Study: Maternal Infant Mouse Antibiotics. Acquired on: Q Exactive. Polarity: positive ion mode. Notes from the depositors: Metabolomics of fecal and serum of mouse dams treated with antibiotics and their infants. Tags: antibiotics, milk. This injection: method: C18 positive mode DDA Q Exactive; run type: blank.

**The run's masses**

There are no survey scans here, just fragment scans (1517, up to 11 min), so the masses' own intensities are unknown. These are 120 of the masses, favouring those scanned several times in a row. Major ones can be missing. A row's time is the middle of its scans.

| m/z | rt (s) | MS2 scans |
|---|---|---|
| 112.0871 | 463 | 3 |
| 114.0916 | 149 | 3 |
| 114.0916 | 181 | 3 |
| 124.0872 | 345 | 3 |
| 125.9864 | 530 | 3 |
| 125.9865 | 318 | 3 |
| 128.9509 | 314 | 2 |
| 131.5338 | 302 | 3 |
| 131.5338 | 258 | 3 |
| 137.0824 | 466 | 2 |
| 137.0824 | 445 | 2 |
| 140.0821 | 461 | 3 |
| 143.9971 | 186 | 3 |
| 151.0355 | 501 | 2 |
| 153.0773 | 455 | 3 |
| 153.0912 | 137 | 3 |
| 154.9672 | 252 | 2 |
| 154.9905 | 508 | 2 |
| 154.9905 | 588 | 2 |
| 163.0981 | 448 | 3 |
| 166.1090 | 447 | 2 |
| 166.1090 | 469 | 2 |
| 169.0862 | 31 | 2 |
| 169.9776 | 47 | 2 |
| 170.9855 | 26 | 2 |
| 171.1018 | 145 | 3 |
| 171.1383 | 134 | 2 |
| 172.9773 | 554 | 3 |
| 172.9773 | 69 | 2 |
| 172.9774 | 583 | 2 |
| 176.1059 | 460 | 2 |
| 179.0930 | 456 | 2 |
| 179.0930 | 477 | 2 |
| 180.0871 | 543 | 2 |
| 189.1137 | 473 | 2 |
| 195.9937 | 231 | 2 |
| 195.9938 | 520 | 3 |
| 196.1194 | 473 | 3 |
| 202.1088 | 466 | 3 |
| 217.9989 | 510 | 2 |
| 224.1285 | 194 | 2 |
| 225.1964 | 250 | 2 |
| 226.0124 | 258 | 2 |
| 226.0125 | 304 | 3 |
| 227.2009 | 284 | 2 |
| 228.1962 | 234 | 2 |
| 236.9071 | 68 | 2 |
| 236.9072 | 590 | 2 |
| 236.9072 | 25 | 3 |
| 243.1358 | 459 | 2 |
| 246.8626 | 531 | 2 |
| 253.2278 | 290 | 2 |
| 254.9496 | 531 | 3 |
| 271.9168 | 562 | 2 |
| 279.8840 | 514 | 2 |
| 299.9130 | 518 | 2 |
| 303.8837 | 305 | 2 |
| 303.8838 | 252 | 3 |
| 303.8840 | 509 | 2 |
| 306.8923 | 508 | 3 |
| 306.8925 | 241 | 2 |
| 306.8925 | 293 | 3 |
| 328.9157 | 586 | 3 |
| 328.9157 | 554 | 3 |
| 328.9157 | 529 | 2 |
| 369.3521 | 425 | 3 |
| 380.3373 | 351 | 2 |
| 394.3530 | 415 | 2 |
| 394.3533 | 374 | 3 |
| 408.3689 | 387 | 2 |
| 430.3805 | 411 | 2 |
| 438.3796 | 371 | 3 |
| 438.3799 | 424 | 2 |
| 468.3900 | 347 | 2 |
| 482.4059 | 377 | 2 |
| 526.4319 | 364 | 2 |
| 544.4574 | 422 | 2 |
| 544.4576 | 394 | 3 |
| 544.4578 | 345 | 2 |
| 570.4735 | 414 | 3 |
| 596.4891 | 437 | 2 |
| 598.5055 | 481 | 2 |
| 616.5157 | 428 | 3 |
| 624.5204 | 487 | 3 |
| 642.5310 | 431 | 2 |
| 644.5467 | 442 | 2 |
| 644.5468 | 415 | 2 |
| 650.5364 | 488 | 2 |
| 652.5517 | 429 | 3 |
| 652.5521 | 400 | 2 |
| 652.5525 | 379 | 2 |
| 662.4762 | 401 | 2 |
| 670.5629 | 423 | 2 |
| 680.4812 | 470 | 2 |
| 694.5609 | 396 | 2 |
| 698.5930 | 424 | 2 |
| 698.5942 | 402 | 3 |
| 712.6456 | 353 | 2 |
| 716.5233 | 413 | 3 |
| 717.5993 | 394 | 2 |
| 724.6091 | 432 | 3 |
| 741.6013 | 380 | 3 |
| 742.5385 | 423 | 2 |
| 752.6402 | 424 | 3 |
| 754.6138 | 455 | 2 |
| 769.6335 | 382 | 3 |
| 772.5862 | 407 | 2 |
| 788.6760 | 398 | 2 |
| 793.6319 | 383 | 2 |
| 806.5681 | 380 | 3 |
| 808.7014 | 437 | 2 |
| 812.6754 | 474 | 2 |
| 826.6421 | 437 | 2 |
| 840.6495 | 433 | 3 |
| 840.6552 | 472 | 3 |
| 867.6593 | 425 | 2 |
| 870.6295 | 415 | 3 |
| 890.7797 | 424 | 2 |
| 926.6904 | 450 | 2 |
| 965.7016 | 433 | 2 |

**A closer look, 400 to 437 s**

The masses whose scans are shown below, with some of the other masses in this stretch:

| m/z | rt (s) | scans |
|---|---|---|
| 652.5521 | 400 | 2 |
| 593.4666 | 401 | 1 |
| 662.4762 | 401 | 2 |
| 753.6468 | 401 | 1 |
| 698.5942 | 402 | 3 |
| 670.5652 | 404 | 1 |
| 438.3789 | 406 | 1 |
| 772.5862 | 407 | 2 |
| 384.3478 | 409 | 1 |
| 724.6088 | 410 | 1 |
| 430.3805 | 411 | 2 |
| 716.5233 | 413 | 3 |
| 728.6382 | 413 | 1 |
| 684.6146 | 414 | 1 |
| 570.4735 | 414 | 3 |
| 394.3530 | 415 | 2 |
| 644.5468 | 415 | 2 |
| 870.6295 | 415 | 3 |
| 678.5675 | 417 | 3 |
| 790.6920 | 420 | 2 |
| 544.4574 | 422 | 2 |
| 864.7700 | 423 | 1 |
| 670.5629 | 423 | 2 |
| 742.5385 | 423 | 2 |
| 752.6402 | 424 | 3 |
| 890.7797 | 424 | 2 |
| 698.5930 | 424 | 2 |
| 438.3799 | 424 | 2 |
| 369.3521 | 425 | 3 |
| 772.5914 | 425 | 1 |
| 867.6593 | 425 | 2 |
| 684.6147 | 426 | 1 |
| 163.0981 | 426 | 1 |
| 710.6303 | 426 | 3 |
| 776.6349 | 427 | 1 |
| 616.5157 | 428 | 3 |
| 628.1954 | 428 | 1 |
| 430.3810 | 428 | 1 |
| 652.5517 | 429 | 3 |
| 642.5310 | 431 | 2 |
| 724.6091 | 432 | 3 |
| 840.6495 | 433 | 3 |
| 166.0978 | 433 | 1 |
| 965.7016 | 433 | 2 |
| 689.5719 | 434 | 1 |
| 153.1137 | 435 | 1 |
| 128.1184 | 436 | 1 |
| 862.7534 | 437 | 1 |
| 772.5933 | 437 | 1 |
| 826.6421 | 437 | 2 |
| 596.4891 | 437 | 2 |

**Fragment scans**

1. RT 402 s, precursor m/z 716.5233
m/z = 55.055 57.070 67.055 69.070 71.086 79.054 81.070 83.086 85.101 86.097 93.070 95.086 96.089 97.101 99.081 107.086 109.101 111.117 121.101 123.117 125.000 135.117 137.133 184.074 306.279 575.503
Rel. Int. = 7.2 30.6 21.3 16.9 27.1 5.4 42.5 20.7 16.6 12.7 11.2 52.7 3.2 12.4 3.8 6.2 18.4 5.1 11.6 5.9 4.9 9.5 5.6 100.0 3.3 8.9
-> Ion formula C39H75NO8P+; adduct and structure open. (p = 0.99). Class: Glycerophospholipids.
Fragment ions:
575.503 C37H67O4+
184.074 C5H15NO4P+
137.133 C10H17+
135.117 C10H15+
125.000 C2H6O4P+
123.117 C9H15+
121.101 C9H13+
111.117 C8H15+
109.101 C8H13+
107.086 C8H11+
97.101 C7H13+
95.086 C7H11+
93.070 C7H9+
86.097 C5H12N+
85.101 C6H13+
83.086 C6H11+
81.070 C6H9+
79.054 C6H7+
71.086 C5H11+
69.070 C5H9+
67.055 C5H7+
57.070 C4H9+
55.055 C4H7+

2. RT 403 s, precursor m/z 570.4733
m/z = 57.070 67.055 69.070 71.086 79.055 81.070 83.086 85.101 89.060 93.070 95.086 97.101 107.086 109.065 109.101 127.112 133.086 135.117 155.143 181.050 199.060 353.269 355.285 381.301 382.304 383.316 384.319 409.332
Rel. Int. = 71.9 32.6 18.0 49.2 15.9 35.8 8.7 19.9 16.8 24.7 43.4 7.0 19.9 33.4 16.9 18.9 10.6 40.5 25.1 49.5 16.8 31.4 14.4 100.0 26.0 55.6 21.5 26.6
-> Level 3: TG 30:1 | C33H60O6 | [M+NH4]+. Only the total of carbons and double bonds is known.
Fragment ions:
409.332 C25H45O4+
383.316 C23H43O4+
381.301 C23H41O4+
355.285 C21H39O4+
353.269 C21H37O4+
199.060 C9H11O5+
181.050 C9H9O4+
155.143 C10H19O+
135.117 C10H15+
127.112 C8H15O+
109.101 C8H13+
109.065 C7H9O+
107.086 C8H11+
97.101 C7H13+
95.086 C7H11+
93.070 C7H9+
85.101 C6H13+
83.086 C6H11+
81.070 C6H9+
79.055 C6H7+
71.086 C5H11+
69.070 C5H9+
67.055 C5H7+
57.070 C4H9+

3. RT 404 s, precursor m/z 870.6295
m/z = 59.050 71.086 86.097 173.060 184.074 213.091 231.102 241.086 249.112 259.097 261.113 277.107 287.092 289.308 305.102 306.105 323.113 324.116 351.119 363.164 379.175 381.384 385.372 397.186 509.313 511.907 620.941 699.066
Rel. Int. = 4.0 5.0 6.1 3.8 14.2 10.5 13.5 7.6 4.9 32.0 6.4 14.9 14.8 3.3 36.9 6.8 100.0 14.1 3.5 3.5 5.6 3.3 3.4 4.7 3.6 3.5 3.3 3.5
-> Ion formula probably C48H88NO12+. Another ion of the same compound would help confirm this. (p = 0.65).
Fragment ions:
397.186 C20H29O8+
379.175 C20H27O7+
323.113 C16H19O7+
305.102 C16H17O6+
287.092 C16H15O5+
277.107 C15H17O5+
261.113 C15H17O4+
259.097 C15H15O4+
249.112 C14H17O4+
241.086 C15H13O3+
231.102 C14H15O3+
213.091 C14H13O2+
86.097 C5H12N+
71.086 C5H11+

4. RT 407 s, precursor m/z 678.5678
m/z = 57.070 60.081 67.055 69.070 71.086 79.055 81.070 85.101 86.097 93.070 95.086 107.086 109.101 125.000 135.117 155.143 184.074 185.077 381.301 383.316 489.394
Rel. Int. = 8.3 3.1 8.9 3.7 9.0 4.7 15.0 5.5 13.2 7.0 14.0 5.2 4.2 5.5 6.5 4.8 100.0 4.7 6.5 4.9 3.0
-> Low-mass fragments fit 135.117 C10H15+, 107.086 C8H11+, 95.086 C7H11+, 93.070 C7H9+, 86.097 C5H12N+, 85.101 C6H13+, 81.070 C6H9+, 71.086 C5H11+, 67.055 C5H7+, 57.070 C4H9+. No confident formula. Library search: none.

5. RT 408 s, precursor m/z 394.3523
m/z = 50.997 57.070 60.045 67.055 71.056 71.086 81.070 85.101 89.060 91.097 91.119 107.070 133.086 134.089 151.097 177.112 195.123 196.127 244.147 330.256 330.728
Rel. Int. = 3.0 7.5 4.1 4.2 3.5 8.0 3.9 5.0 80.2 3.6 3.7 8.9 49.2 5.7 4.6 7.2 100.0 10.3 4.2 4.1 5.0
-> C21H48NO5+; most likely C21H44O5 as [M+NH4]+. No structure assigned. (p = 0.97). Class: Organooxygen compounds.
Structure candidates for C21H44O5 [M+NH4]+, most likely first:
2-[2-[2-(2-tridecoxyethoxy)ethoxy]ethoxy]ethanol, CCCCCCCCCCCCCOCCOCCOCCOCCO, p=13%
2-[2-[2-(2-tridecan-7-yloxyethoxy)ethoxy]ethoxy]ethanol, CCCCCCC(CCCCCC)OCCOCCOCCOCCO, p=6%
CCCCCCCCCCCC(C)OCCOCCOCCOCCO (in silico), p=4%
not listed, p=77%
Fragment ions:
195.123 C8H19O5+
151.097 C6H15O4+
107.070 C4H11O3+
85.101 C6H13+
71.086 C5H11+
67.055 C5H7+
57.070 C4H9+

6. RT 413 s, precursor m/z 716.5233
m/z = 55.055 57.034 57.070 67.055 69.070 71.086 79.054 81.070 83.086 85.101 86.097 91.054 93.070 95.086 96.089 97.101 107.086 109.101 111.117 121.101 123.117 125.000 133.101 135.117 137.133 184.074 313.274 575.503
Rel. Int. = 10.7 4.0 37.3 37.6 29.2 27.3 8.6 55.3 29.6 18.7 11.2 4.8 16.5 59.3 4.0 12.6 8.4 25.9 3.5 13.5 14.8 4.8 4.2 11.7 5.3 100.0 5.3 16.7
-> Ion formula C39H75NO8P+; adduct and structure open. (p = 1.00). Class: Glycerophospholipids.
Fragment ions:
575.503 C37H67O4+
313.274 C19H37O3+
184.074 C5H15NO4P+
137.133 C10H17+
135.117 C10H15+
133.101 C10H13+
125.000 C2H6O4P+
123.117 C9H15+
121.101 C9H13+
109.101 C8H13+
107.086 C8H11+
97.101 C7H13+
95.086 C7H11+
93.070 C7H9+
91.054 C7H7+
86.097 C5H12N+
85.101 C6H13+
83.086 C6H11+
81.070 C6H9+
79.054 C6H7+
71.086 C5H11+
69.070 C5H9+
67.055 C5H7+
57.070 C4H9+
55.055 C4H7+

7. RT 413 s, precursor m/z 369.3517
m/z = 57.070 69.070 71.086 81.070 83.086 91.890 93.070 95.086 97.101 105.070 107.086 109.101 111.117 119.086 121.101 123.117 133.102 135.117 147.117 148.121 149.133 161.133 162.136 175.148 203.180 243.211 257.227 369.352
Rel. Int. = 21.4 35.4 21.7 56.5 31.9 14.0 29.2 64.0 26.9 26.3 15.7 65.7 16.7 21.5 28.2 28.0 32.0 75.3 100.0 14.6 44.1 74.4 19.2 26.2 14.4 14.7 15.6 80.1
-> Ion formula C27H45+; adduct and structure open. (p = 1.00). Class: Steroids and steroid derivatives.
Fragment ions:
369.352 C27H45+ precursor
257.227 C19H29+
243.211 C18H27+
203.180 C15H23+
175.148 C13H19+
161.133 C12H17+
149.133 C11H17+
147.117 C11H15+
135.117 C10H15+
133.102 C10H13+
123.117 C9H15+
121.101 C9H13+
119.086 C9H11+
111.117 C8H15+
109.101 C8H13+
107.086 C8H11+
105.070 C8H9+
97.101 C7H13+
95.086 C7H11+
93.070 C7H9+
83.086 C6H11+
81.070 C6H9+
71.086 C5H11+
69.070 C5H9+
57.070 C4H9+

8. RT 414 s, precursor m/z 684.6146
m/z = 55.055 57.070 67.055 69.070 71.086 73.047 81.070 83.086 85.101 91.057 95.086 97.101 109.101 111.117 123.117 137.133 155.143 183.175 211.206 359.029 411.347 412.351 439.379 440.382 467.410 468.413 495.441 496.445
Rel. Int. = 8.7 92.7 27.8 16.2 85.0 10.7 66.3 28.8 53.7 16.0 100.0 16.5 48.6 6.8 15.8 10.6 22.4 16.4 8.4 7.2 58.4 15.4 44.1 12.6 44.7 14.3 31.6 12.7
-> Level 3: TG 38:0 | C41H78O6 | [M+NH4]+. Only the total of carbons and double bonds is known.
Fragment ions:
495.441 C31H59O4+
467.410 C29H55O4+
439.379 C27H51O4+
411.347 C25H47O4+
211.206 C14H27O+
183.175 C12H23O+
155.143 C10H19O+
137.133 C10H17+
123.117 C9H15+
111.117 C8H15+
109.101 C8H13+
97.101 C7H13+
95.086 C7H11+
85.101 C6H13+
83.086 C6H11+
81.070 C6H9+
71.086 C5H11+
69.070 C5H9+
67.055 C5H7+
57.070 C4H9+
55.055 C4H7+

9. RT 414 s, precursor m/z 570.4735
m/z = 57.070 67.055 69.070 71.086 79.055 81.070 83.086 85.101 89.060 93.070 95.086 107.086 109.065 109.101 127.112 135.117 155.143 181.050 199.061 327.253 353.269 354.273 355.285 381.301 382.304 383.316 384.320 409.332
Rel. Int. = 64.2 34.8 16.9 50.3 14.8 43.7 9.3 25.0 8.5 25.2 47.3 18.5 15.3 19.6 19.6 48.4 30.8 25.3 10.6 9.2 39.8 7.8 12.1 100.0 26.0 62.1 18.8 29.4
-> [M+NH4]+ of TG 30:1, C33H60O6 (rule-based lipid annotation).
Fragment ions:
409.332 C25H45O4+
383.316 C23H43O4+
381.301 C23H41O4+
355.285 C21H39O4+
353.269 C21H37O4+
327.253 C19H35O4+
199.061 C9H11O5+
181.050 C9H9O4+
155.143 C10H19O+
135.117 C10H15+
127.112 C8H15O+
109.101 C8H13+
109.065 C7H9O+
107.086 C8H11+
95.086 C7H11+
93.070 C7H9+
85.101 C6H13+
83.086 C6H11+
81.070 C6H9+
79.055 C6H7+
71.086 C5H11+
69.070 C5H9+
67.055 C5H7+
57.070 C4H9+

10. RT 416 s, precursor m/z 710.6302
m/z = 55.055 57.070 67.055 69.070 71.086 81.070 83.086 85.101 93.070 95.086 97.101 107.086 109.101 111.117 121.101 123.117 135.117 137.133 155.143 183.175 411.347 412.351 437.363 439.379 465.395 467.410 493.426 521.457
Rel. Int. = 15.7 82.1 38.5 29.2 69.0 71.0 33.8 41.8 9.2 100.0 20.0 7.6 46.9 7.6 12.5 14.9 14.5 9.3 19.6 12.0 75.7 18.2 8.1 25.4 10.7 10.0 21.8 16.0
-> Lipid: TG 40:1 (C43H80O6, [M+NH4]+). Sum composition; the individual chains are not resolved.
Fragment ions:
521.457 C33H61O4+
493.426 C31H57O4+
467.410 C29H55O4+
465.395 C29H53O4+
439.379 C27H51O4+
437.363 C27H49O4+
411.347 C25H47O4+
183.175 C12H23O+
155.143 C10H19O+
137.133 C10H17+
135.117 C10H15+
123.117 C9H15+
121.101 C9H13+
111.117 C8H15+
109.101 C8H13+
107.086 C8H11+
97.101 C7H13+
95.086 C7H11+
93.070 C7H9+
85.101 C6H13+
83.086 C6H11+
81.070 C6H9+
71.086 C5H11+
69.070 C5H9+
67.055 C5H7+
57.070 C4H9+
55.055 C4H7+

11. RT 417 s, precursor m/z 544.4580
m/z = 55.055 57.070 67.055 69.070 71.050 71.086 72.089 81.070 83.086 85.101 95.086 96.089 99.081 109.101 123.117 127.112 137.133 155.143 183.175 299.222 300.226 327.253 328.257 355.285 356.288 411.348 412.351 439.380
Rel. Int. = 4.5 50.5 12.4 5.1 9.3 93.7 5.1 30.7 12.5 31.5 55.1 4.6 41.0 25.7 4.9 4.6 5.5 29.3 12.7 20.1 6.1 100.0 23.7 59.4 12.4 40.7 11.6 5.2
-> C31H62NO6+; most likely C31H58O6 as [M+NH4]+. No structure assigned. (p = 0.99). Class: Glycerolipids.
Fragment ions:
439.380 C27H51O4+
411.348 C25H47O4+
355.285 C21H39O4+
327.253 C19H35O4+
299.222 C17H31O4+
183.175 C12H23O+
155.143 C10H19O+
137.133 C10H17+
127.112 C8H15O+
123.117 C9H15+
109.101 C8H13+
99.081 C6H11O+
95.086 C7H11+
85.101 C6H13+
83.086 C6H11+
81.070 C6H9+
71.086 C5H11+
71.050 C4H7O+
69.070 C5H9+
67.055 C5H7+
57.070 C4H9+
55.055 C4H7+

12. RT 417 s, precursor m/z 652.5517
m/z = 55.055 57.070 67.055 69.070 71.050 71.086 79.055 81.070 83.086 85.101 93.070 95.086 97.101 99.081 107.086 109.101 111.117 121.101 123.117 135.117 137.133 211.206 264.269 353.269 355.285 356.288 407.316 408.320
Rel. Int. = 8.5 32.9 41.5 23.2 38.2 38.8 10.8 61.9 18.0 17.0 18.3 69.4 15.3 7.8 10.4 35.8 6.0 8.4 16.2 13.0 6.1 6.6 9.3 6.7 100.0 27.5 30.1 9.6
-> Level 3: TG 36:2 | C39H70O6 | [M+NH4]+.
Fragment ions:
407.316 C25H43O4+
355.285 C21H39O4+
353.269 C21H37O4+
264.269 C18H34N+
211.206 C14H27O+
137.133 C10H17+
135.117 C10H15+
123.117 C9H15+
121.101 C9H13+
111.117 C8H15+
109.101 C8H13+
107.086 C8H11+
99.081 C6H11O+
97.101 C7H13+
95.086 C7H11+
93.070 C7H9+
85.101 C6H13+
83.086 C6H11+
81.070 C6H9+
79.055 C6H7+
71.086 C5H11+
71.050 C4H7O+
69.070 C5H9+
67.055 C5H7+
57.070 C4H9+
55.055 C4H7+

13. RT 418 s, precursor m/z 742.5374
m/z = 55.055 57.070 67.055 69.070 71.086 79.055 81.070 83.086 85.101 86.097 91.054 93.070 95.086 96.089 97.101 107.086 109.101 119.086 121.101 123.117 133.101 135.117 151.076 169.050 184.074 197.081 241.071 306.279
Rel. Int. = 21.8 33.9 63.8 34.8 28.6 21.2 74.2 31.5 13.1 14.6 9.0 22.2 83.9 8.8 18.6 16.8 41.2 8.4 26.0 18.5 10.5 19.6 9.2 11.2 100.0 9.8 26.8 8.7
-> Ion formula probably C41H77NO8P+. (p = 0.54).
Fragment ions:
306.279 C20H36NO+
197.081 C10H13O4+
184.074 C5H15NO4P+
169.050 C8H9O4+
151.076 C9H11O2+
135.117 C10H15+
133.101 C10H13+
123.117 C9H15+
121.101 C9H13+
119.086 C9H11+
109.101 C8H13+
107.086 C8H11+
97.101 C7H13+
95.086 C7H11+
93.070 C7H9+
91.054 C7H7+
86.097 C5H12N+
85.101 C6H13+
83.086 C6H11+
81.070 C6H9+
79.055 C6H7+
71.086 C5H11+
69.070 C5H9+
67.055 C5H7+
57.070 C4H9+
55.055 C4H7+

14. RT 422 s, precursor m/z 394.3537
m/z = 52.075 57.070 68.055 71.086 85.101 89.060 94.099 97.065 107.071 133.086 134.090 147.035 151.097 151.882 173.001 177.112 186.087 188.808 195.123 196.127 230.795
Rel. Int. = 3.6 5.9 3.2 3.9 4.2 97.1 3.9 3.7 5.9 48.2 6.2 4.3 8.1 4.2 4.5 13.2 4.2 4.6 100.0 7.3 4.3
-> C21H48NO5+; most likely C21H44O5 as [M+NH4]+. No structure assigned. (p = 0.97).
Structure candidates for C21H44O5 [M+NH4]+, most likely first:
2-[2-[2-(2-tridecoxyethoxy)ethoxy]ethoxy]ethanol, CCCCCCCCCCCCCOCCOCCOCCOCCO, p=13%
2-[2-[2-(2-tridecan-7-yloxyethoxy)ethoxy]ethoxy]ethanol, CCCCCCC(CCCCCC)OCCOCCOCCOCCO, p=6%
CCCCCCCCCCCC(C)OCCOCCOCCOCCO (in silico), p=4%
not listed, p=77%
Fragment ions:
195.123 C8H19O5+
151.097 C6H15O4+
107.071 C4H11O3+
85.101 C6H13+
57.070 C4H9+

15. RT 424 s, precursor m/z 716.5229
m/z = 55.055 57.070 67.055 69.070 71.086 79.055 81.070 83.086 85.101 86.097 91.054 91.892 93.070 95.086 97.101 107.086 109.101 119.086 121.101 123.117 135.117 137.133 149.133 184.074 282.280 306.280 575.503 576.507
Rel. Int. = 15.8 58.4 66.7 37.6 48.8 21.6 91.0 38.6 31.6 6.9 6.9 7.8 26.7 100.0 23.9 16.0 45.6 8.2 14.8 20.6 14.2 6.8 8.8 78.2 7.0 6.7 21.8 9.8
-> Ion formula C39H75NO8P+; adduct and structure open. (p = 1.00). Class: Glycerophospholipids.
Fragment ions:
575.503 C37H67O4+
306.280 C20H36NO+
282.280 C18H36NO+
184.074 C5H15NO4P+
149.133 C11H17+
137.133 C10H17+
135.117 C10H15+
123.117 C9H15+
121.101 C9H13+
119.086 C9H11+
109.101 C8H13+
107.086 C8H11+
97.101 C7H13+
95.086 C7H11+
93.070 C7H9+
91.054 C7H7+
86.097 C5H12N+
85.101 C6H13+
83.086 C6H11+
81.070 C6H9+
79.055 C6H7+
71.086 C5H11+
69.070 C5H9+
67.055 C5H7+
57.070 C4H9+
55.055 C4H7+

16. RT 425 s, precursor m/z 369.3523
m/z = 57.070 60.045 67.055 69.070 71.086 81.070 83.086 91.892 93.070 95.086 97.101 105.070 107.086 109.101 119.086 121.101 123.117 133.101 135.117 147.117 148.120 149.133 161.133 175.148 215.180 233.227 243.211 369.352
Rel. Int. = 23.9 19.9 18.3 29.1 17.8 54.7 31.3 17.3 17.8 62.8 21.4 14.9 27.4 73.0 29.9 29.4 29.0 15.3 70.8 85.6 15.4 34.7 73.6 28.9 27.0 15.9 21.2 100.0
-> Ion formula C27H45+; adduct and structure open. (p = 1.00). Class: Steroids and steroid derivatives.
Fragment ions:
369.352 C27H45+ precursor
243.211 C18H27+
233.227 C17H29+
215.180 C16H23+
175.148 C13H19+
161.133 C12H17+
149.133 C11H17+
147.117 C11H15+
135.117 C10H15+
133.101 C10H13+
123.117 C9H15+
121.101 C9H13+
119.086 C9H11+
109.101 C8H13+
107.086 C8H11+
105.070 C8H9+
97.101 C7H13+
95.086 C7H11+
93.070 C7H9+
83.086 C6H11+
81.070 C6H9+
71.086 C5H11+
69.070 C5H9+
67.055 C5H7+
57.070 C4H9+

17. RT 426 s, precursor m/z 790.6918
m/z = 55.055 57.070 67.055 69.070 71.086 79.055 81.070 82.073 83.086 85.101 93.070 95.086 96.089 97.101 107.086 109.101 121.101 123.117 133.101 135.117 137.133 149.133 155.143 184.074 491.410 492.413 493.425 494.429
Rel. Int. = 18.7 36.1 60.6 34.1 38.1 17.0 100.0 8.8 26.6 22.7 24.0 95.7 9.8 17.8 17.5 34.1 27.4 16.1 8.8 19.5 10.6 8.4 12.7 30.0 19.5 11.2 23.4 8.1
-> Lipid: TG 46:3 (C49H88O6, [M+NH4]+).
Fragment ions:
493.425 C31H57O4+
491.410 C31H55O4+
155.143 C10H19O+
149.133 C11H17+
137.133 C10H17+
135.117 C10H15+
133.101 C10H13+
123.117 C9H15+
121.101 C9H13+
109.101 C8H13+
107.086 C8H11+
97.101 C7H13+
95.086 C7H11+
93.070 C7H9+
85.101 C6H13+
83.086 C6H11+
81.070 C6H9+
79.055 C6H7+
71.086 C5H11+
69.070 C5H9+
67.055 C5H7+
57.070 C4H9+
55.055 C4H7+

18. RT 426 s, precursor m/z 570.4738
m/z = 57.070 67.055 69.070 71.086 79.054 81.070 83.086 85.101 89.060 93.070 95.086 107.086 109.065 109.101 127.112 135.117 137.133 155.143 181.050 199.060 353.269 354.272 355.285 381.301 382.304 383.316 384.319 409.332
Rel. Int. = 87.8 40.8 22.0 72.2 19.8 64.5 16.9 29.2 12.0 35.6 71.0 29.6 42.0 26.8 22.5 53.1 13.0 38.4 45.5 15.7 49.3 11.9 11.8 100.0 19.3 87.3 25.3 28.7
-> [M+NH4]+ of TG 30:1, C33H60O6 (rule-based lipid annotation).
Fragment ions:
409.332 C25H45O4+
383.316 C23H43O4+
381.301 C23H41O4+
355.285 C21H39O4+
353.269 C21H37O4+
199.060 C9H11O5+
181.050 C9H9O4+
155.143 C10H19O+
137.133 C10H17+
135.117 C10H15+
127.112 C8H15O+
109.101 C8H13+
109.065 C7H9O+
107.086 C8H11+
95.086 C7H11+
93.070 C7H9+
85.101 C6H13+
83.086 C6H11+
81.070 C6H9+
79.054 C6H7+
71.086 C5H11+
69.070 C5H9+
67.055 C5H7+
57.070 C4H9+

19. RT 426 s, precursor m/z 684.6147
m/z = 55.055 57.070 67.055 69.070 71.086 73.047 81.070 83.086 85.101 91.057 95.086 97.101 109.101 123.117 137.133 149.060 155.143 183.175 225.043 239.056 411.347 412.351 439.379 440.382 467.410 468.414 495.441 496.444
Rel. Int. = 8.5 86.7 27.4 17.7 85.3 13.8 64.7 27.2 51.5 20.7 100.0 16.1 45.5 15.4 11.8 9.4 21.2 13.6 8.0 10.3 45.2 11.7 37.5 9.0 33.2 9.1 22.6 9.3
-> Lipid: TG 38:0 (C41H78O6, [M+NH4]+).
Fragment ions:
495.441 C31H59O4+
467.410 C29H55O4+
439.379 C27H51O4+
411.347 C25H47O4+
183.175 C12H23O+
155.143 C10H19O+
149.060 C9H9O2+
137.133 C10H17+
123.117 C9H15+
109.101 C8H13+
97.101 C7H13+
95.086 C7H11+
85.101 C6H13+
83.086 C6H11+
81.070 C6H9+
71.086 C5H11+
69.070 C5H9+
67.055 C5H7+
57.070 C4H9+
55.055 C4H7+

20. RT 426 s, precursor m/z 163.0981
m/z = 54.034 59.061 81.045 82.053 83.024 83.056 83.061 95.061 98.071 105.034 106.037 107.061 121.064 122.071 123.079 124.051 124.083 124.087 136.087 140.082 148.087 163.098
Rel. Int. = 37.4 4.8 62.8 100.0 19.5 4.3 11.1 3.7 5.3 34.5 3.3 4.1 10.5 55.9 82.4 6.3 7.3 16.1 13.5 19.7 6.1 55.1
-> Ion formula C8H11N4+; adduct and structure open. (p = 1.00).
Fragment ions:
163.098 C8H11N4+ precursor
136.087 C7H10N3+
124.087 C6H10N3+
123.079 C6H9N3+•
122.071 C6H8N3+
121.064 C6H7N3+•
107.061 C6H7N2+
98.071 C4H8N3+
83.061 C4H7N2+
81.045 C4H5N2+
59.061 C2H7N2+
54.034 C3H4N+

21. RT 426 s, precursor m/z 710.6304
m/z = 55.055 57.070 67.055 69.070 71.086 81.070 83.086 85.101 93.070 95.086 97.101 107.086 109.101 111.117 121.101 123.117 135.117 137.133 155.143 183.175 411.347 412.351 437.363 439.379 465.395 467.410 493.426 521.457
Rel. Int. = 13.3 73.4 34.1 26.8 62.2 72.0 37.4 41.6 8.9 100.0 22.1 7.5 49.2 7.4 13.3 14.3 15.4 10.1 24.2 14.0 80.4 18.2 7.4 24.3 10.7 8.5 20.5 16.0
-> [M+NH4]+ of TG 40:1, C43H80O6 (rule-based lipid annotation).
Fragment ions:
521.457 C33H61O4+
493.426 C31H57O4+
467.410 C29H55O4+
465.395 C29H53O4+
439.379 C27H51O4+
437.363 C27H49O4+
411.347 C25H47O4+
183.175 C12H23O+
155.143 C10H19O+
137.133 C10H17+
135.117 C10H15+
123.117 C9H15+
121.101 C9H13+
111.117 C8H15+
109.101 C8H13+
107.086 C8H11+
97.101 C7H13+
95.086 C7H11+
93.070 C7H9+
85.101 C6H13+
83.086 C6H11+
81.070 C6H9+
71.086 C5H11+
69.070 C5H9+
67.055 C5H7+
57.070 C4H9+
55.055 C4H7+

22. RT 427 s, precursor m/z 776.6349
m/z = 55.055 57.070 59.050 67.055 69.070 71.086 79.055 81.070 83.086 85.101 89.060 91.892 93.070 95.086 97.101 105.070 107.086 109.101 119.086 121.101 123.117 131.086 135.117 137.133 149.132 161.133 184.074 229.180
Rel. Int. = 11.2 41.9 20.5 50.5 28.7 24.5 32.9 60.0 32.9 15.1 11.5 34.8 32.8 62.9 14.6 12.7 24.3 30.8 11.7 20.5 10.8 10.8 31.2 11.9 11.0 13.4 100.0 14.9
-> Low-mass fragments fit 161.133 C12H17+, 149.132 C11H17+, 137.133 C10H17+, 135.117 C10H15+, 131.086 C10H11+, 123.117 C9H15+, 121.101 C9H13+, 119.086 C9H11+, 109.101 C8H13+, 107.086 C8H11+, 105.070 C8H9+, 97.101 C7H13+, 95.086 C7H11+, 93.070 C7H9+, 89.060 C4H9O2+, 85.101 C6H13+, 83.086 C6H11+, 81.070 C6H9+, 79.055 C6H7+, 71.086 C5H11+, 69.070 C5H9+, 67.055 C5H7+, 59.050 C3H7O+, 57.070 C4H9+, 55.055 C4H7+. No confident formula. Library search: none.

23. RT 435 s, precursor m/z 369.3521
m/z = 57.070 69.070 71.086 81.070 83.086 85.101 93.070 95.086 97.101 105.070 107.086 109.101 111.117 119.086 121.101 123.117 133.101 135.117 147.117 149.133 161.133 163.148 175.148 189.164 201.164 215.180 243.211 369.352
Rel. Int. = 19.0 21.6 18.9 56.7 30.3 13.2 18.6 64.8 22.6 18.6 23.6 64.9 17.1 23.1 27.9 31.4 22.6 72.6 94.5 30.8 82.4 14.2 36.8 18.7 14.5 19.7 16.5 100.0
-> Ion formula C27H45+; adduct and structure open. (p = 1.00). Class: Steroids and steroid derivatives.
Fragment ions:
369.352 C27H45+ precursor
243.211 C18H27+
215.180 C16H23+
201.164 C15H21+
189.164 C14H21+
175.148 C13H19+
163.148 C12H19+
161.133 C12H17+
149.133 C11H17+
147.117 C11H15+
135.117 C10H15+
133.101 C10H13+
123.117 C9H15+
121.101 C9H13+
119.086 C9H11+
111.117 C8H15+
109.101 C8H13+
107.086 C8H11+
105.070 C8H9+
97.101 C7H13+
95.086 C7H11+
93.070 C7H9+
85.101 C6H13+
83.086 C6H11+
81.070 C6H9+
71.086 C5H11+
69.070 C5H9+
57.070 C4H9+

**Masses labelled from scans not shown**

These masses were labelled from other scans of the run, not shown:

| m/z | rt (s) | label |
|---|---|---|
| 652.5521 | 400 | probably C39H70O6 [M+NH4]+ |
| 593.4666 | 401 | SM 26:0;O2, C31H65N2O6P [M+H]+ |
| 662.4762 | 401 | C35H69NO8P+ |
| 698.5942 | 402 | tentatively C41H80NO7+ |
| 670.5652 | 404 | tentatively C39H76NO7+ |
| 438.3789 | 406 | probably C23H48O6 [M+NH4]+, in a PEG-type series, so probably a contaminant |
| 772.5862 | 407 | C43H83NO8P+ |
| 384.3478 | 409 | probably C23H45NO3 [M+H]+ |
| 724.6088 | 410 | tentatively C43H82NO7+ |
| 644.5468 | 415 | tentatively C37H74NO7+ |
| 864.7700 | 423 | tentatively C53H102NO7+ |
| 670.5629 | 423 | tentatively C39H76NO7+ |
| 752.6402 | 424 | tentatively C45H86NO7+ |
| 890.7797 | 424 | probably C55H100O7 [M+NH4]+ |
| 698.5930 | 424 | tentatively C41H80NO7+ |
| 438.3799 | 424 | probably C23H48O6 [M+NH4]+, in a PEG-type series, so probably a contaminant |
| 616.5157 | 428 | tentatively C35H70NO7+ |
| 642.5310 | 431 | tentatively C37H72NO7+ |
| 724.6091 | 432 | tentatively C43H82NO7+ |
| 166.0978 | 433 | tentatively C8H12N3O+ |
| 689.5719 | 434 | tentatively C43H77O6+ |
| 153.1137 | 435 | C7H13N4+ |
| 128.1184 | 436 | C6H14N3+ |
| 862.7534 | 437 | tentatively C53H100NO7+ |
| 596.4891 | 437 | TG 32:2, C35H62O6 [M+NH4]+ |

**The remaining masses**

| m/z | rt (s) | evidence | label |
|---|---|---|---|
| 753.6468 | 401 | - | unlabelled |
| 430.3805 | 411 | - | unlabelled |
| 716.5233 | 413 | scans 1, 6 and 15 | C39H75NO8P+ |
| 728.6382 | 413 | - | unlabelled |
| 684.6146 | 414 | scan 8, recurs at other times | TG 38:0, C41H78O6 [M+NH4]+ (perhaps background, or a peak's tail) |
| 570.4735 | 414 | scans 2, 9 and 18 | TG 30:1, C33H60O6 [M+NH4]+ |
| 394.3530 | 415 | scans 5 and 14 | probably C21H44O5 [M+NH4]+, in a PEG-type series, so probably a contaminant |
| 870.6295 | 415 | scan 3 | tentatively C48H88NO12+ |
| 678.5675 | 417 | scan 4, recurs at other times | unlabelled (perhaps background, or a peak's tail) |
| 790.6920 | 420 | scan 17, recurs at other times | TG 46:3, C49H88O6 [M+NH4]+ (perhaps background, or a peak's tail) |
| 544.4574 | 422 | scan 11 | probably C31H58O6 [M+NH4]+ |
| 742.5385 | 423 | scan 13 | tentatively C41H77NO8P+ |
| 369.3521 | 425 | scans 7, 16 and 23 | C27H45+ |
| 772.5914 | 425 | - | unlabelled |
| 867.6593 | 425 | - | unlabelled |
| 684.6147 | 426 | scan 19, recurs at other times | TG 38:0, C41H78O6 [M+NH4]+ (perhaps background, or a peak's tail) |
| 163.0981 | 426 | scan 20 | C8H11N4+ |
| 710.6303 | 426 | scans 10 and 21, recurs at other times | TG 40:1, C43H80O6 [M+NH4]+ (perhaps background, or a peak's tail) |
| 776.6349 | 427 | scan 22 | unlabelled |
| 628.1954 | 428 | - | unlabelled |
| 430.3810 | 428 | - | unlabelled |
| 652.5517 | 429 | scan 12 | TG 36:2, C39H70O6 [M+NH4]+ |
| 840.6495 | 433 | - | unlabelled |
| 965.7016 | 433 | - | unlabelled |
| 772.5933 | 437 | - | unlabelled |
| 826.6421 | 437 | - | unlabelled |